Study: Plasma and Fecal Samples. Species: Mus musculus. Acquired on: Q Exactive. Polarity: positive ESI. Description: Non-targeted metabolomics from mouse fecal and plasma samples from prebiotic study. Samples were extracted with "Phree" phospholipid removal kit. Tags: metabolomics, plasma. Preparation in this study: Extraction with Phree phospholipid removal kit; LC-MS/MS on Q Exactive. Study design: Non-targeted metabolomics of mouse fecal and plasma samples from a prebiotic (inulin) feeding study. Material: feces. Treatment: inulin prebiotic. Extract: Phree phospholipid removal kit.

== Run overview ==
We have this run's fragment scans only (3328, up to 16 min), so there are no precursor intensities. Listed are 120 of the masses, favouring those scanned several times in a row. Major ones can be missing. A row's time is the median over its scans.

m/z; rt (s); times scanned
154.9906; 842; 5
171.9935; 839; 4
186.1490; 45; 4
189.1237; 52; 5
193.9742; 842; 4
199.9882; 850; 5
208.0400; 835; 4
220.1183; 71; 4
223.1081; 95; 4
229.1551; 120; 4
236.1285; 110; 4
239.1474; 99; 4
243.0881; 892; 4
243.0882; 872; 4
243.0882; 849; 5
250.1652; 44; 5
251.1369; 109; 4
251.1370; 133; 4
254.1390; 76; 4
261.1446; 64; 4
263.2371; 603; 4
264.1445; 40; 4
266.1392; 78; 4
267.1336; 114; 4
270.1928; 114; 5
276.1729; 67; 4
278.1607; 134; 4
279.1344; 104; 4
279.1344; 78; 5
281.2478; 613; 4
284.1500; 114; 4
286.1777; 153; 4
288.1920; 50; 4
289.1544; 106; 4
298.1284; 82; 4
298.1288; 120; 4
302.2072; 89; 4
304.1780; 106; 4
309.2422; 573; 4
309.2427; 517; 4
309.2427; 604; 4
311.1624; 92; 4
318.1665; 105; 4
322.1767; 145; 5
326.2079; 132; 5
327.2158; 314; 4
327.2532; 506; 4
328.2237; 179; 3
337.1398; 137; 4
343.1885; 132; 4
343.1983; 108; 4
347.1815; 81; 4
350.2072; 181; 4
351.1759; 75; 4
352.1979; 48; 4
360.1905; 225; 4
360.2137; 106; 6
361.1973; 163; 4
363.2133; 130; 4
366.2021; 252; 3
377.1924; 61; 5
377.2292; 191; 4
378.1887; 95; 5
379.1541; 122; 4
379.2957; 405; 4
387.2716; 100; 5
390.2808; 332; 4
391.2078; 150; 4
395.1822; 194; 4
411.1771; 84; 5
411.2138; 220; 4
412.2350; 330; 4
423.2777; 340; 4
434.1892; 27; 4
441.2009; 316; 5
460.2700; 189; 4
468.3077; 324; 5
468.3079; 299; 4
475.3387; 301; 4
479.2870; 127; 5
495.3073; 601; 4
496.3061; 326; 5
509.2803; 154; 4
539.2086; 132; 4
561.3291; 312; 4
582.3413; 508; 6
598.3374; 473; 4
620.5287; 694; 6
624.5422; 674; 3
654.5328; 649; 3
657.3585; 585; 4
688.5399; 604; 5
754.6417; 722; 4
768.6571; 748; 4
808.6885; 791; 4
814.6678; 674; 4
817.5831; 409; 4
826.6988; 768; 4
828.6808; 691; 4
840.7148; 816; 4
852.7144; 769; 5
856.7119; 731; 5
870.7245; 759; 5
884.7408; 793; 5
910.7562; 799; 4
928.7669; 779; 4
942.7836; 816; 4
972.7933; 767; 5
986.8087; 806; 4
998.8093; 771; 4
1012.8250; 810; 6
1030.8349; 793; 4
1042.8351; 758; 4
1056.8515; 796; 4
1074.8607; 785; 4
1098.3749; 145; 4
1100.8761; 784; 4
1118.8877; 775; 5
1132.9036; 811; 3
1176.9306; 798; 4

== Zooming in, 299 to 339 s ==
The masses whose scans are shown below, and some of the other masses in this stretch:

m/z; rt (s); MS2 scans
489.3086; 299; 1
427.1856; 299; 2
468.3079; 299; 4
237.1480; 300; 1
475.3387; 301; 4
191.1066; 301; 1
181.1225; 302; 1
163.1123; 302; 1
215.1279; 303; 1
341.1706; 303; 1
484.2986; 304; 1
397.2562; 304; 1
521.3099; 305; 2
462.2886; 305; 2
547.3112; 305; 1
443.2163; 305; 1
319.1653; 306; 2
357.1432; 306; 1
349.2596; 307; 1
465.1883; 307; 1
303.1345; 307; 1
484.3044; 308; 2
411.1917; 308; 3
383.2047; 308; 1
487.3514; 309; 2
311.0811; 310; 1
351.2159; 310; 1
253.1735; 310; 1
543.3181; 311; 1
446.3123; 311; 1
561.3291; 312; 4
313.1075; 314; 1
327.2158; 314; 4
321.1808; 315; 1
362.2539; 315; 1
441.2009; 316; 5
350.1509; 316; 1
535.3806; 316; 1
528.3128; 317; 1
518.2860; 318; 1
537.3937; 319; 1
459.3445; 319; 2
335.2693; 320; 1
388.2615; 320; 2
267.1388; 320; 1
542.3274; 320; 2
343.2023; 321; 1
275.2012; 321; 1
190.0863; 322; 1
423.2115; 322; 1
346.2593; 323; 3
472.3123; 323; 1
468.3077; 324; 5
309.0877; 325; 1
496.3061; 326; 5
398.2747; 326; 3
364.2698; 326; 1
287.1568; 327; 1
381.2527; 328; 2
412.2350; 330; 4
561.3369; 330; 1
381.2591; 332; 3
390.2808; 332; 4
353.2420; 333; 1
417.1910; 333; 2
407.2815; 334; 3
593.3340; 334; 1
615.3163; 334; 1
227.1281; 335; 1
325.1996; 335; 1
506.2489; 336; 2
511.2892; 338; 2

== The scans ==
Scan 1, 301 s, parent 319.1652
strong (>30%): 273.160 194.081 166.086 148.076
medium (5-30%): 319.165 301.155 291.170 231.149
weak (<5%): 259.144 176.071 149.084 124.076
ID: Likely formula C17H22N2O4 ([M+H]+, ion C17H23N2O4+). Estimated probability 0.95.
Annotated peaks:
319.165 precursor
301.155 C17H21N2O3+ loss of H2O
291.170 C16H23N2O3+ loss of CO
273.160 C16H21N2O2+ loss of CH2O2
259.144 C15H19N2O2+ loss of C2H4O2
231.149 C14H19N2O+ loss of C3H4O3
194.081 C10H12NO3+ loss of C7H11NO
176.071 C10H10NO2+ loss of C7H13NO2
166.086 C9H12NO2+ loss of C8H11NO2
148.076 C9H10NO+ loss of C8H13NO3
124.076 C7H10NO+ loss of C10H13NO3

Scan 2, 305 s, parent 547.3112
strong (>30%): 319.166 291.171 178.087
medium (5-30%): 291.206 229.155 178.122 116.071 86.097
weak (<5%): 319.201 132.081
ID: Likely formula C28H42N4O7 ([M+H]+, ion C28H43N4O7+). Estimated probability 0.94.
Annotated peaks:
319.166 C17H23N2O4+
291.206 C17H27N2O2+
291.171 C16H23N2O3+
229.155 C11H21N2O3+
178.122 C11H16NO+
178.087 C10H12NO2+
116.071 C5H10NO2+
86.097 C5H12N+

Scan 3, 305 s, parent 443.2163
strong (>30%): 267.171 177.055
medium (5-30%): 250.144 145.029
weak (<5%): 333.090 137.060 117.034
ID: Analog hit: Diferuloyl putrescine | COc1cc(C=CC(=O)NCCCCNC(=O)C=Cc2ccc(O)c(OC)c2)ccc1O | [M+H]+ | delta +2.0157 | +H2. Ion C24H31N2O6+, neutral C24H30N2O6. Suggests two more hydrogens (a reduced form). The formula is firmer than the structure.
Annotated peaks:
267.171 C14H23N2O3+ loss of C10H8O3
250.144 C14H20NO3+ loss of C10H11NO3
177.055 C10H9O3+
145.029 C9H5O2+
117.034 C8H5O+

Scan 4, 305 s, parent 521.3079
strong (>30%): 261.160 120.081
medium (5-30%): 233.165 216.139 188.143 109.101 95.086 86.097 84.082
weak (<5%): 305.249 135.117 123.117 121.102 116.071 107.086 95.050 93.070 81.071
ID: Possibly a dimer of the ion at 261.160. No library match. Tentative formulas, best first: C24H45N2O10+ 0.78. Under C24H45N2O10+: assigned product ions: 261.160 C15H21N2O2+, 233.165 C14H21N2O+, 216.139 C14H18NO+, 188.143 C13H18N+, 135.117 C10H15+, 120.081 C8H10N+, 116.071 C5H10NO2+, 109.101 C8H13+, 95.086 C7H11+, 95.050 C6H7O+, 93.070 C7H9+, 86.097 C5H12N+, 84.082 C5H10N+, 81.071 C6H9+.

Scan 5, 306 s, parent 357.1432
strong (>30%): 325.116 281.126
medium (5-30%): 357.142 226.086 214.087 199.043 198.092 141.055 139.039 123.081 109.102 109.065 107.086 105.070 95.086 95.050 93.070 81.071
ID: Likely formula C17H22N2O5 ([M+Na]+, ion C17H22N2NaO5+). Another ion of the same compound would help confirm this. Estimated probability 0.79.
Annotated peaks:
357.142 precursor
325.116 C16H18N2NaO4+ loss of CH4O
281.126 C15H18N2NaO2+ loss of C2H4O3
226.086 C14H12NO2+
214.087 C13H12NO2+ loss of C4H10NNaO3
198.092 C13H12NO+ loss of C4H10NNaO4
141.055 C7H9O3+
139.039 C7H7O3+
123.081 C8H11O+
109.102 C8H13+
109.065 C7H9O+
107.086 C8H11+
105.070 C8H9+
95.086 C7H11+
95.050 C6H7O+
93.070 C7H9+
81.071 C6H9+

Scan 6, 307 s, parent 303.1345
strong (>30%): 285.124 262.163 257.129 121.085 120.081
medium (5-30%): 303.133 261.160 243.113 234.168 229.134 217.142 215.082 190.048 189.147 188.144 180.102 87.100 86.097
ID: Likely formula C16H18N2O4 ([M+H]+, ion C16H19N2O4+). This scan alone may not settle the call. Estimated probability 0.82.
Annotated peaks:
303.133 precursor
285.124 C16H17N2O3+ loss of H2O
257.129 C15H17N2O2+ loss of CH2O2
243.113 C14H15N2O2+ loss of C2H4O2
229.134 C14H17N2O+ loss of C2H2O3
215.082 C12H11N2O2+ loss of C4H8O2
188.144 C13H18N+ loss of C3HNO4
180.102 C10H14NO2+ loss of C6H5NO2
120.081 C8H10N+ loss of C8H9NO4
86.097 C5H12N+

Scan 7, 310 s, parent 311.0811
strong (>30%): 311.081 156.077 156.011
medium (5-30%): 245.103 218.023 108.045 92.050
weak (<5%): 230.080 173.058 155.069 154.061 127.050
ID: Sulfadimethoxine, C12H14N4O4S, [M+H]+, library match (level 2). SMILES COc1cc(NS(=O)(=O)c2ccc(N)cc2)nc(OC)n1 Isomers are not excluded.
Annotated peaks:
311.081 precursor
245.103 C12H13N4O2+ loss of H2O2S
218.023 C6H8N3O4S+ (*S(=O)(=O)Nc1cc(OC)nc(OC)n1)
156.077 C6H10N3O2+ (*Nc1cc(OC)nc(OC)n1)
156.011 C6H6NO2S+ (*S(=O)(=O)c1ccc(N)cc1)
154.061 C6H8N3O2+ (*Nc1cc(OC)nc(OC)n1)
127.050 C5H7N2O2+ loss of C7H8N2O2S
108.045 C6H6NO+
92.050 C6H6N+ (*c1ccc(N)cc1)

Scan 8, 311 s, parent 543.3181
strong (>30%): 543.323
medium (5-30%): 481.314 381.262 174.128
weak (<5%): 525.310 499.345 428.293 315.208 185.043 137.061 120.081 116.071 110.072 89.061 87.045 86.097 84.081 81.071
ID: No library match. Tentative formulas, best first: C29H43N4O6+ 0.27. Losses from the precursor: H2O to 525.310. Small ions: 174.128 C12H16N+, 137.061 C8H9O2+, 120.081 C8H10N+, 116.071 C5H10NO2+, 89.061 C4H9O2+, 87.045 C4H7O2+, 86.097 C5H12N+, 84.081 C5H10N+, 81.071 C6H9+.

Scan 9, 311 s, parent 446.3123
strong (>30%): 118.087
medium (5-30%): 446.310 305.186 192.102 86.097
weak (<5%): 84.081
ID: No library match. Tentative formulas, best first: C23H44NO7+ 0.71. The first would be C23H43NO7 as [M+H]+. Under C23H44NO7+: peaks explained: 192.102 C11H14NO2+, 118.087 C5H12NO2+, 86.097 C5H12N+.

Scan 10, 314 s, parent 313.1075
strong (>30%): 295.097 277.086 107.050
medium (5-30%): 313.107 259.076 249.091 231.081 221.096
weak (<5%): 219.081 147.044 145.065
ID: Composition C18H17O5+; not identified further. Estimated probability 1.00.
Annotated peaks:
313.107 precursor
295.097 C18H15O4+ loss of H2O
277.086 C18H13O3+ loss of 2 H2O
259.076 C18H11O2+ loss of 3 H2O
249.091 C17H13O2+ loss of CH2O2 + H2O
231.081 C17H11O+
221.096 C16H13O+ loss of C2H4O4
219.081 C16H11O+ loss of C2H6O4
145.065 C10H9O+ loss of C8H8O4
107.050 C7H7O+

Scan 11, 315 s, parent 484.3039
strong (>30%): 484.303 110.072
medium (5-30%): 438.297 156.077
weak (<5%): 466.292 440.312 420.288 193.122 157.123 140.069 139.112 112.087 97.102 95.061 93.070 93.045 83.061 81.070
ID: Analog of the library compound (CCCCCCCCCCCC(=O)NC(Cc1c[nH]cn1)C(=O)O); mass difference +146.0579, +C6H10O4. Ion C24H42N3O7+, neutral C24H41N3O7. The scaffold is a hypothesis.
Annotated peaks:
484.303 precursor
466.292 C24H40N3O6+ loss of H2O
438.297 C23H40N3O5+ loss of CH2O2
156.077 C6H10N3O2+
112.087 C5H10N3+
110.072 C5H8N3+
95.061 C5H7N2+
93.045 C5H5N2+
83.061 C4H7N2+
81.070 C6H9+

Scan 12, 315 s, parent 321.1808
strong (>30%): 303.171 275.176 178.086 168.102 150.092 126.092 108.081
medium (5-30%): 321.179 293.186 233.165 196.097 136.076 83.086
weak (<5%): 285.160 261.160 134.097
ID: Likely formula C17H24N2O4 ([M+H]+, ion C17H25N2O4+). Estimated probability 0.92.
Annotated peaks:
321.179 precursor
303.171 C17H23N2O3+ loss of H2O
293.186 C16H25N2O3+ loss of CO
285.160 C17H21N2O2+ loss of 2 H2O
275.176 C16H23N2O2+ loss of CH2O2
261.160 C15H21N2O2+ loss of C2H4O2
233.165 C14H21N2O+ loss of C3H4O3
196.097 C10H14NO3+ loss of C7H11NO
178.086 C10H12NO2+ loss of C7H13NO2
168.102 C9H14NO2+ loss of C8H11NO2
150.092 C9H12NO+ loss of C8H13NO3
136.076 C8H10NO+ loss of C9H15NO3
126.092 C7H12NO+ loss of C10H13NO3
108.081 C7H10N+
83.086 C6H11+

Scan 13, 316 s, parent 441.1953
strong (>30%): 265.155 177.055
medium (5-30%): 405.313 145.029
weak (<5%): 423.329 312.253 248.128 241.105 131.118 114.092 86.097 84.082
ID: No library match. Tentative formulas, best first: C23H29N4O3S+ 0.27.

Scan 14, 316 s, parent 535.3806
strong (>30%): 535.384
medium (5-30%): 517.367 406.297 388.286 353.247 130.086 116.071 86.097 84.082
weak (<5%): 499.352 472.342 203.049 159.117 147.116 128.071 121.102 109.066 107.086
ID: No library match. No confident formula. Small ions: 159.117 C12H15+, 130.086 C6H12NO2+, 128.071 C6H10NO2+, 121.102 C9H13+, 116.071 C5H10NO2+, 109.066 C7H9O+, 107.086 C8H11+, 86.097 C5H12N+, 84.082 C5H10N+.

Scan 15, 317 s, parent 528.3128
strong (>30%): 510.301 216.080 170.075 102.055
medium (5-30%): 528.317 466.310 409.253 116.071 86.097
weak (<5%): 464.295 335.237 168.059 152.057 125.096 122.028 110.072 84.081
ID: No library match. Tentative formulas, best first: C26H46N3O6S+ 0.10. Losses from the precursor: H2O to 510.301. Small ions: 116.071 C5H10NO2+, 102.055 C4H8NO2+, 86.097 C5H12N+.

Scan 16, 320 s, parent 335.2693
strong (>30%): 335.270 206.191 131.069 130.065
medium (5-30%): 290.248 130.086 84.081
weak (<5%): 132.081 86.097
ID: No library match. No confident formula. Losses from the precursor: CH3NO to 290.248. Small ions: 130.065 C9H8N+, 84.081 C5H10N+.

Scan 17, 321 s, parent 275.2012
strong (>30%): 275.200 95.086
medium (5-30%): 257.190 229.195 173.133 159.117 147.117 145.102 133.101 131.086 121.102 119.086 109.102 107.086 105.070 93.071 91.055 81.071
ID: Composition C18H27O2+; not identified further. Estimated probability 1.00.
Annotated peaks:
275.200 precursor
257.190 C18H25O+ loss of H2O
229.195 C17H25+ loss of CH2O2
173.133 C13H17+ loss of C5H10O2
159.117 C12H15+ loss of C6H12O2
147.117 C11H15+ loss of C7H12O2
145.102 C11H13+ loss of C7H14O2
133.101 C10H13+ loss of C8H14O2
131.086 C10H11+ loss of C8H16O2
121.102 C9H13+ loss of C9H14O2
119.086 C9H11+ loss of C9H16O2
109.102 C8H13+ loss of C10H14O2
107.086 C8H11+ loss of C10H16O2
105.070 C8H9+ loss of C10H18O2
95.086 C7H11+ loss of C11H16O2
93.071 C7H9+ loss of C11H18O2
91.055 C7H7+ loss of C11H20O2
81.071 C6H9+ loss of C12H18O2

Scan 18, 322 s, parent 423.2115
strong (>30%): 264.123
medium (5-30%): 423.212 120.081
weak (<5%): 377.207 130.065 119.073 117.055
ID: Likely formula C21H30N2O7 ([M+H]+, ion C21H31N2O7+). Estimated probability 0.95.
Chance of each structure for C21H30N2O7 [M+H]+:
0.10 CC(C)CC(NC(=O)C(Cc1ccccc1)NC(CCCC(=O)O)C(=O)O)C(=O)O (in silico)
0.04 CCC(C)C(NC(=O)C(Cc1ccccc1)NC(CCCC(=O)O)C(=O)O)C(=O)O (in silico)
0.86 not listed
Annotated peaks:
423.212 precursor
264.123 C14H18NO4+ loss of C7H13NO3
130.065 C9H8N+
120.081 C8H10N+

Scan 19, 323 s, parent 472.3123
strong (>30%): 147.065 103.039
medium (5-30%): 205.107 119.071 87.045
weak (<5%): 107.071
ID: Likely formula C21H42O10 ([M+NH4]+, ion C21H46NO10+). Estimated probability 0.98.
Annotated peaks:
205.107 C9H17O5+
147.065 C6H11O4+
119.071 C5H11O3+
107.071 C4H11O3+
103.039 C4H7O3+
87.045 C4H7O2+

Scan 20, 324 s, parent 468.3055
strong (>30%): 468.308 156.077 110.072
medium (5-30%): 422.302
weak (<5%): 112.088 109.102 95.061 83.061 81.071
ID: Likely formula C24H41N3O6 ([M+H]+, ion C24H42N3O6+). Estimated probability 0.95.
Annotated peaks:
468.308 precursor
422.302 C23H40N3O4+ loss of CH2O2
156.077 C6H10N3O2+
110.072 C5H8N3+
109.102 C8H13+
95.061 C5H7N2+

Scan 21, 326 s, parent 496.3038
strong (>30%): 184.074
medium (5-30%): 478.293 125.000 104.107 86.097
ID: [M+H]+ of PC 15:0, C23H46NO8P. Estimated probability 0.95.
Annotated peaks:
478.293 C23H45NO7P+ loss of H2O
184.074 C5H15NO4P+
125.000 C2H6O4P+
104.107 C5H14NO+
86.097 C5H12N+

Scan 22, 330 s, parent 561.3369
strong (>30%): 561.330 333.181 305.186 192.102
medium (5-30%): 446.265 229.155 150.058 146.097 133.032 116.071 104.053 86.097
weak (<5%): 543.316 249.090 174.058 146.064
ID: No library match. Tentative formulas, best first: C31H49N2O5S+ 0.19. Small ions: 146.097 C10H12N+, 116.071 C5H10NO2+, 86.097 C5H12N+.

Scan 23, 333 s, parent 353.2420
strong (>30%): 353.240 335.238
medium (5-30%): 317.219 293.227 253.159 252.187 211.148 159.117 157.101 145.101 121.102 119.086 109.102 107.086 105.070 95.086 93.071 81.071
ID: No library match. No confident formula. Small ions: 159.117 C12H15+, 145.101 C11H13+, 121.102 C9H13+, 119.086 C9H11+, 109.102 C8H13+, 107.086 C8H11+, 105.070 C8H9+, 95.086 C7H11+, 93.071 C7H9+, 81.071 C6H9+.

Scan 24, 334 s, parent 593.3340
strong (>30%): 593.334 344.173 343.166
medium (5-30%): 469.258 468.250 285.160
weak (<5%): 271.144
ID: Likely formula C33H44N4O6 ([M+H]+, ion C33H45N4O6+). Estimated probability 0.74. Likely class: Tetrapyrroles and derivatives.
Chance of each structure for C33H44N4O6 [M+H]+:
0.16 CCC1=C(C)C(Cc2[nH]c(C=C3N=C(CC4NC(=O)C(C)C4CC)C(C)=C3CCC(=O)O)c(CCC(=O)O)c2C)NC1=O (in silico)
0.84 not listed
Annotated peaks:
593.334 precursor
468.250 C26H34N3O5+ loss of C7H11NO
344.173 C19H24N2O4+•
343.166 C19H23N2O4+
285.160 C17H21N2O2+

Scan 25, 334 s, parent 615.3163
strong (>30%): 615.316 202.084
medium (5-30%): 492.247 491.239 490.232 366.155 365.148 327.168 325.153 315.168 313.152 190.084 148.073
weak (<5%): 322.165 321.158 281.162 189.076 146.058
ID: Comes out with scan 24, and the two masses fit one molecule, C33H44N4O6, as [M+H]+ there and [M+Na]+ here. Tentatively Urobilinogen, CCC1=C(C)C(Cc2[nH]c(Cc3[nH]c(CC4NC(=O)C(C)=C4CC)c(C)c3CCC(=O)O)c(CCC(=O)O)c2C)NC1=O (C33H44N4O6, [M+Na]+). Estimated probability 0.64.
Chance of each structure for C33H44N4O6 [M+Na]+:
0.64 Urobilinogen, CCC1=C(C)C(Cc2[nH]c(Cc3[nH]c(CC4NC(=O)C(C)=C4CC)c(C)c3CCC(=O)O)c(CCC(=O)O)c2C)NC1=O
0.04 CCC1=C(C)C(Cc2[nH]c(Cc3[nH]c(CC4NC(=O)C(CC)=C4C)c(C)c3CCC(=O)O)c(CCC(=O)O)c2C)NC1=O
0.32 not listed
Annotated peaks:
615.316 precursor
492.247 C26H35N3NaO5+ loss of C7H9NO
490.232 C26H33N3NaO5+ loss of C7H11NO
322.165 C17H24NO5+
202.084 C10H13NNaO2+
190.084 C9H13NNaO2+
189.076 C8H13O5+
148.073 C7H11NNaO+
146.058 C7H9NNaO+

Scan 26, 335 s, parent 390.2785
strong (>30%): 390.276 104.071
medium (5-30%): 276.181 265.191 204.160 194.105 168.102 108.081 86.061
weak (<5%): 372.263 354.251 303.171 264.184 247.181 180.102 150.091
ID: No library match. No confident formula. Small ions: 108.081 C7H10N+, 104.071 C4H10NO2+, 86.061 C4H8NO+.

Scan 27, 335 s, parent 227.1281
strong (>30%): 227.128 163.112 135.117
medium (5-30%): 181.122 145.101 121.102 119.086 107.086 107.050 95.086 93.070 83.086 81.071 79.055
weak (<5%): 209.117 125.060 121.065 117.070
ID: Composition C12H19O4+; not identified further. Estimated probability 1.00.
Annotated peaks:
227.128 precursor
209.117 C12H17O3+ loss of H2O
181.122 C11H17O2+ loss of CH2O2
163.112 C11H15O+ loss of CH2O2 + H2O
145.101 C11H13+
135.117 C10H15+ loss of C2H4O4
121.102 C9H13+ loss of C3H6O4
121.065 C8H9O+ loss of C4H10O3
119.086 C9H11+ loss of C3H8O4
117.070 C9H9+
107.086 C8H11+ loss of C4H8O4
107.050 C7H7O+ loss of C5H12O3
95.086 C7H11+ loss of C5H8O4
93.070 C7H9+ loss of C5H10O4
83.086 C6H11+ loss of C6H8O4
81.071 C6H9+ loss of C6H10O4
79.055 C6H7+ loss of C6H12O4

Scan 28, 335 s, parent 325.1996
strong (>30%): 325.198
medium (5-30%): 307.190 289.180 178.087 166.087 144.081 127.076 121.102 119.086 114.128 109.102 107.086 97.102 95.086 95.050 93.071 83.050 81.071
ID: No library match. No confident formula. Losses from the precursor: H2O to 307.190, 2 H2O to 289.180. Small ions: 144.081 C10H10N+, 127.076 C7H11O2+, 121.102 C9H13+, 119.086 C9H11+, 114.128 C7H16N+, 109.102 C8H13+, 107.086 C8H11+, 97.102 C7H13+, 95.086 C7H11+, 95.050 C6H7O+, 93.071 C7H9+, 83.050 C5H7O+, 81.071 C6H9+.

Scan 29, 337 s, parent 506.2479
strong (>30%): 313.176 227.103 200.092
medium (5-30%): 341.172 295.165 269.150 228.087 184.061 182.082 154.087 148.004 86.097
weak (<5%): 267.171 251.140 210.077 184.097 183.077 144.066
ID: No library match. No confident formula. Small ions: 154.087 C8H12NO2+, 86.097 C5H12N+.

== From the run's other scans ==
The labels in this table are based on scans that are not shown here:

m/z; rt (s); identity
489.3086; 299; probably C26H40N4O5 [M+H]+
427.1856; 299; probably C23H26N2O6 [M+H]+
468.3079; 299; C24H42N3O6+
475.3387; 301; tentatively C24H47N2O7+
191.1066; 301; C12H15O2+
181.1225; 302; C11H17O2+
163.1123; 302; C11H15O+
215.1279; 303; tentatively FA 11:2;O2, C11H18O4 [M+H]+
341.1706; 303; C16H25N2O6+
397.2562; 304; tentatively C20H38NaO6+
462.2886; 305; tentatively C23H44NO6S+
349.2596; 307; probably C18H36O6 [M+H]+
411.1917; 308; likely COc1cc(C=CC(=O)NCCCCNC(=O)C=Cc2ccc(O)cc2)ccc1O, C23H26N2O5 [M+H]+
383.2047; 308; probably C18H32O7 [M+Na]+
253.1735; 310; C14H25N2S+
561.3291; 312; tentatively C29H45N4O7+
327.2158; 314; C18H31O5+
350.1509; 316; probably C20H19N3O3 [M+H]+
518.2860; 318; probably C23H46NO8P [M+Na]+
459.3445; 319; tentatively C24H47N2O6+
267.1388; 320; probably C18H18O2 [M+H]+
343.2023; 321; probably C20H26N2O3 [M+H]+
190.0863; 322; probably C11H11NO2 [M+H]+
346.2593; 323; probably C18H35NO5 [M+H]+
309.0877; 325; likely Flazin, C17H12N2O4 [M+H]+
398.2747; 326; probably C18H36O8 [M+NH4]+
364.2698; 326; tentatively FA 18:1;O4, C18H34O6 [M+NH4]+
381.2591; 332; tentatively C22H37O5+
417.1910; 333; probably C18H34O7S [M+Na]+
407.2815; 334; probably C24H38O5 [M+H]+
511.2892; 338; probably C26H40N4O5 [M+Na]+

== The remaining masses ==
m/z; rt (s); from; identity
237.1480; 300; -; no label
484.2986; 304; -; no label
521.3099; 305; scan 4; no label
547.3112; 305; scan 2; probably C28H42N4O7 [M+H]+
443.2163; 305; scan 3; probably C24H30N2O6 [M+H]+
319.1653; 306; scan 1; probably C17H22N2O4 [M+H]+
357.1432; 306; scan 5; probably C17H22N2O5 [M+Na]+
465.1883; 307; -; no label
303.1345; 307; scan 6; probably C16H18N2O4 [M+H]+
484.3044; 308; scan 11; C24H42N3O7+
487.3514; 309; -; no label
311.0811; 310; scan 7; putatively Sulfadimethoxine, C12H14N4O4S [M+H]+, often an added standard
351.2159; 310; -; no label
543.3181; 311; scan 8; no label
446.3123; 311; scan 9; no label
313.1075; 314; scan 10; C18H17O5+
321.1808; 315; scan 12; probably C17H24N2O4 [M+H]+
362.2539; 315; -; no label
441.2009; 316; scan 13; no label
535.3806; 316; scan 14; no label
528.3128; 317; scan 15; no label
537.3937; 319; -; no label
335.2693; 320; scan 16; no label
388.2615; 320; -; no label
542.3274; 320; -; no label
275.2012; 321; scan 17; C18H27O2+
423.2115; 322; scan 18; probably C21H30N2O7 [M+H]+
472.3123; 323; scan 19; probably C21H42O10 [M+NH4]+
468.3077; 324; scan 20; probably C24H41N3O6 [M+H]+
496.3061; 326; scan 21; PC 15:0, C23H46NO8P [M+H]+
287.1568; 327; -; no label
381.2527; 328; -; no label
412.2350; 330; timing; probably [M+NH4]+ of the molecule that gives 417.1910 (C18H34O7S)
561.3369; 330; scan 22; no label
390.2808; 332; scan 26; no label
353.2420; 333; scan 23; no label
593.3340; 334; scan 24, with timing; probably [M+H]+ of the molecule that gives 615.3163 (tentatively Urobilinogen)
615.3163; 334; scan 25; tentatively Urobilinogen, C33H44N4O6 [M+Na]+
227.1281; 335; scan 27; C12H19O4+
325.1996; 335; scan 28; no label
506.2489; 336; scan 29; no label

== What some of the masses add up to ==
- At 333 s, 2 masses probably come from one molecule, C18H34O7S: 417.1910 [M+Na]+ and 412.2350 [M+NH4]+.
- At 334 s, 2 masses probably come from one molecule, tentatively Urobilinogen (C33H44N4O6): 615.3163 [M+Na]+ and 593.3340 [M+H]+.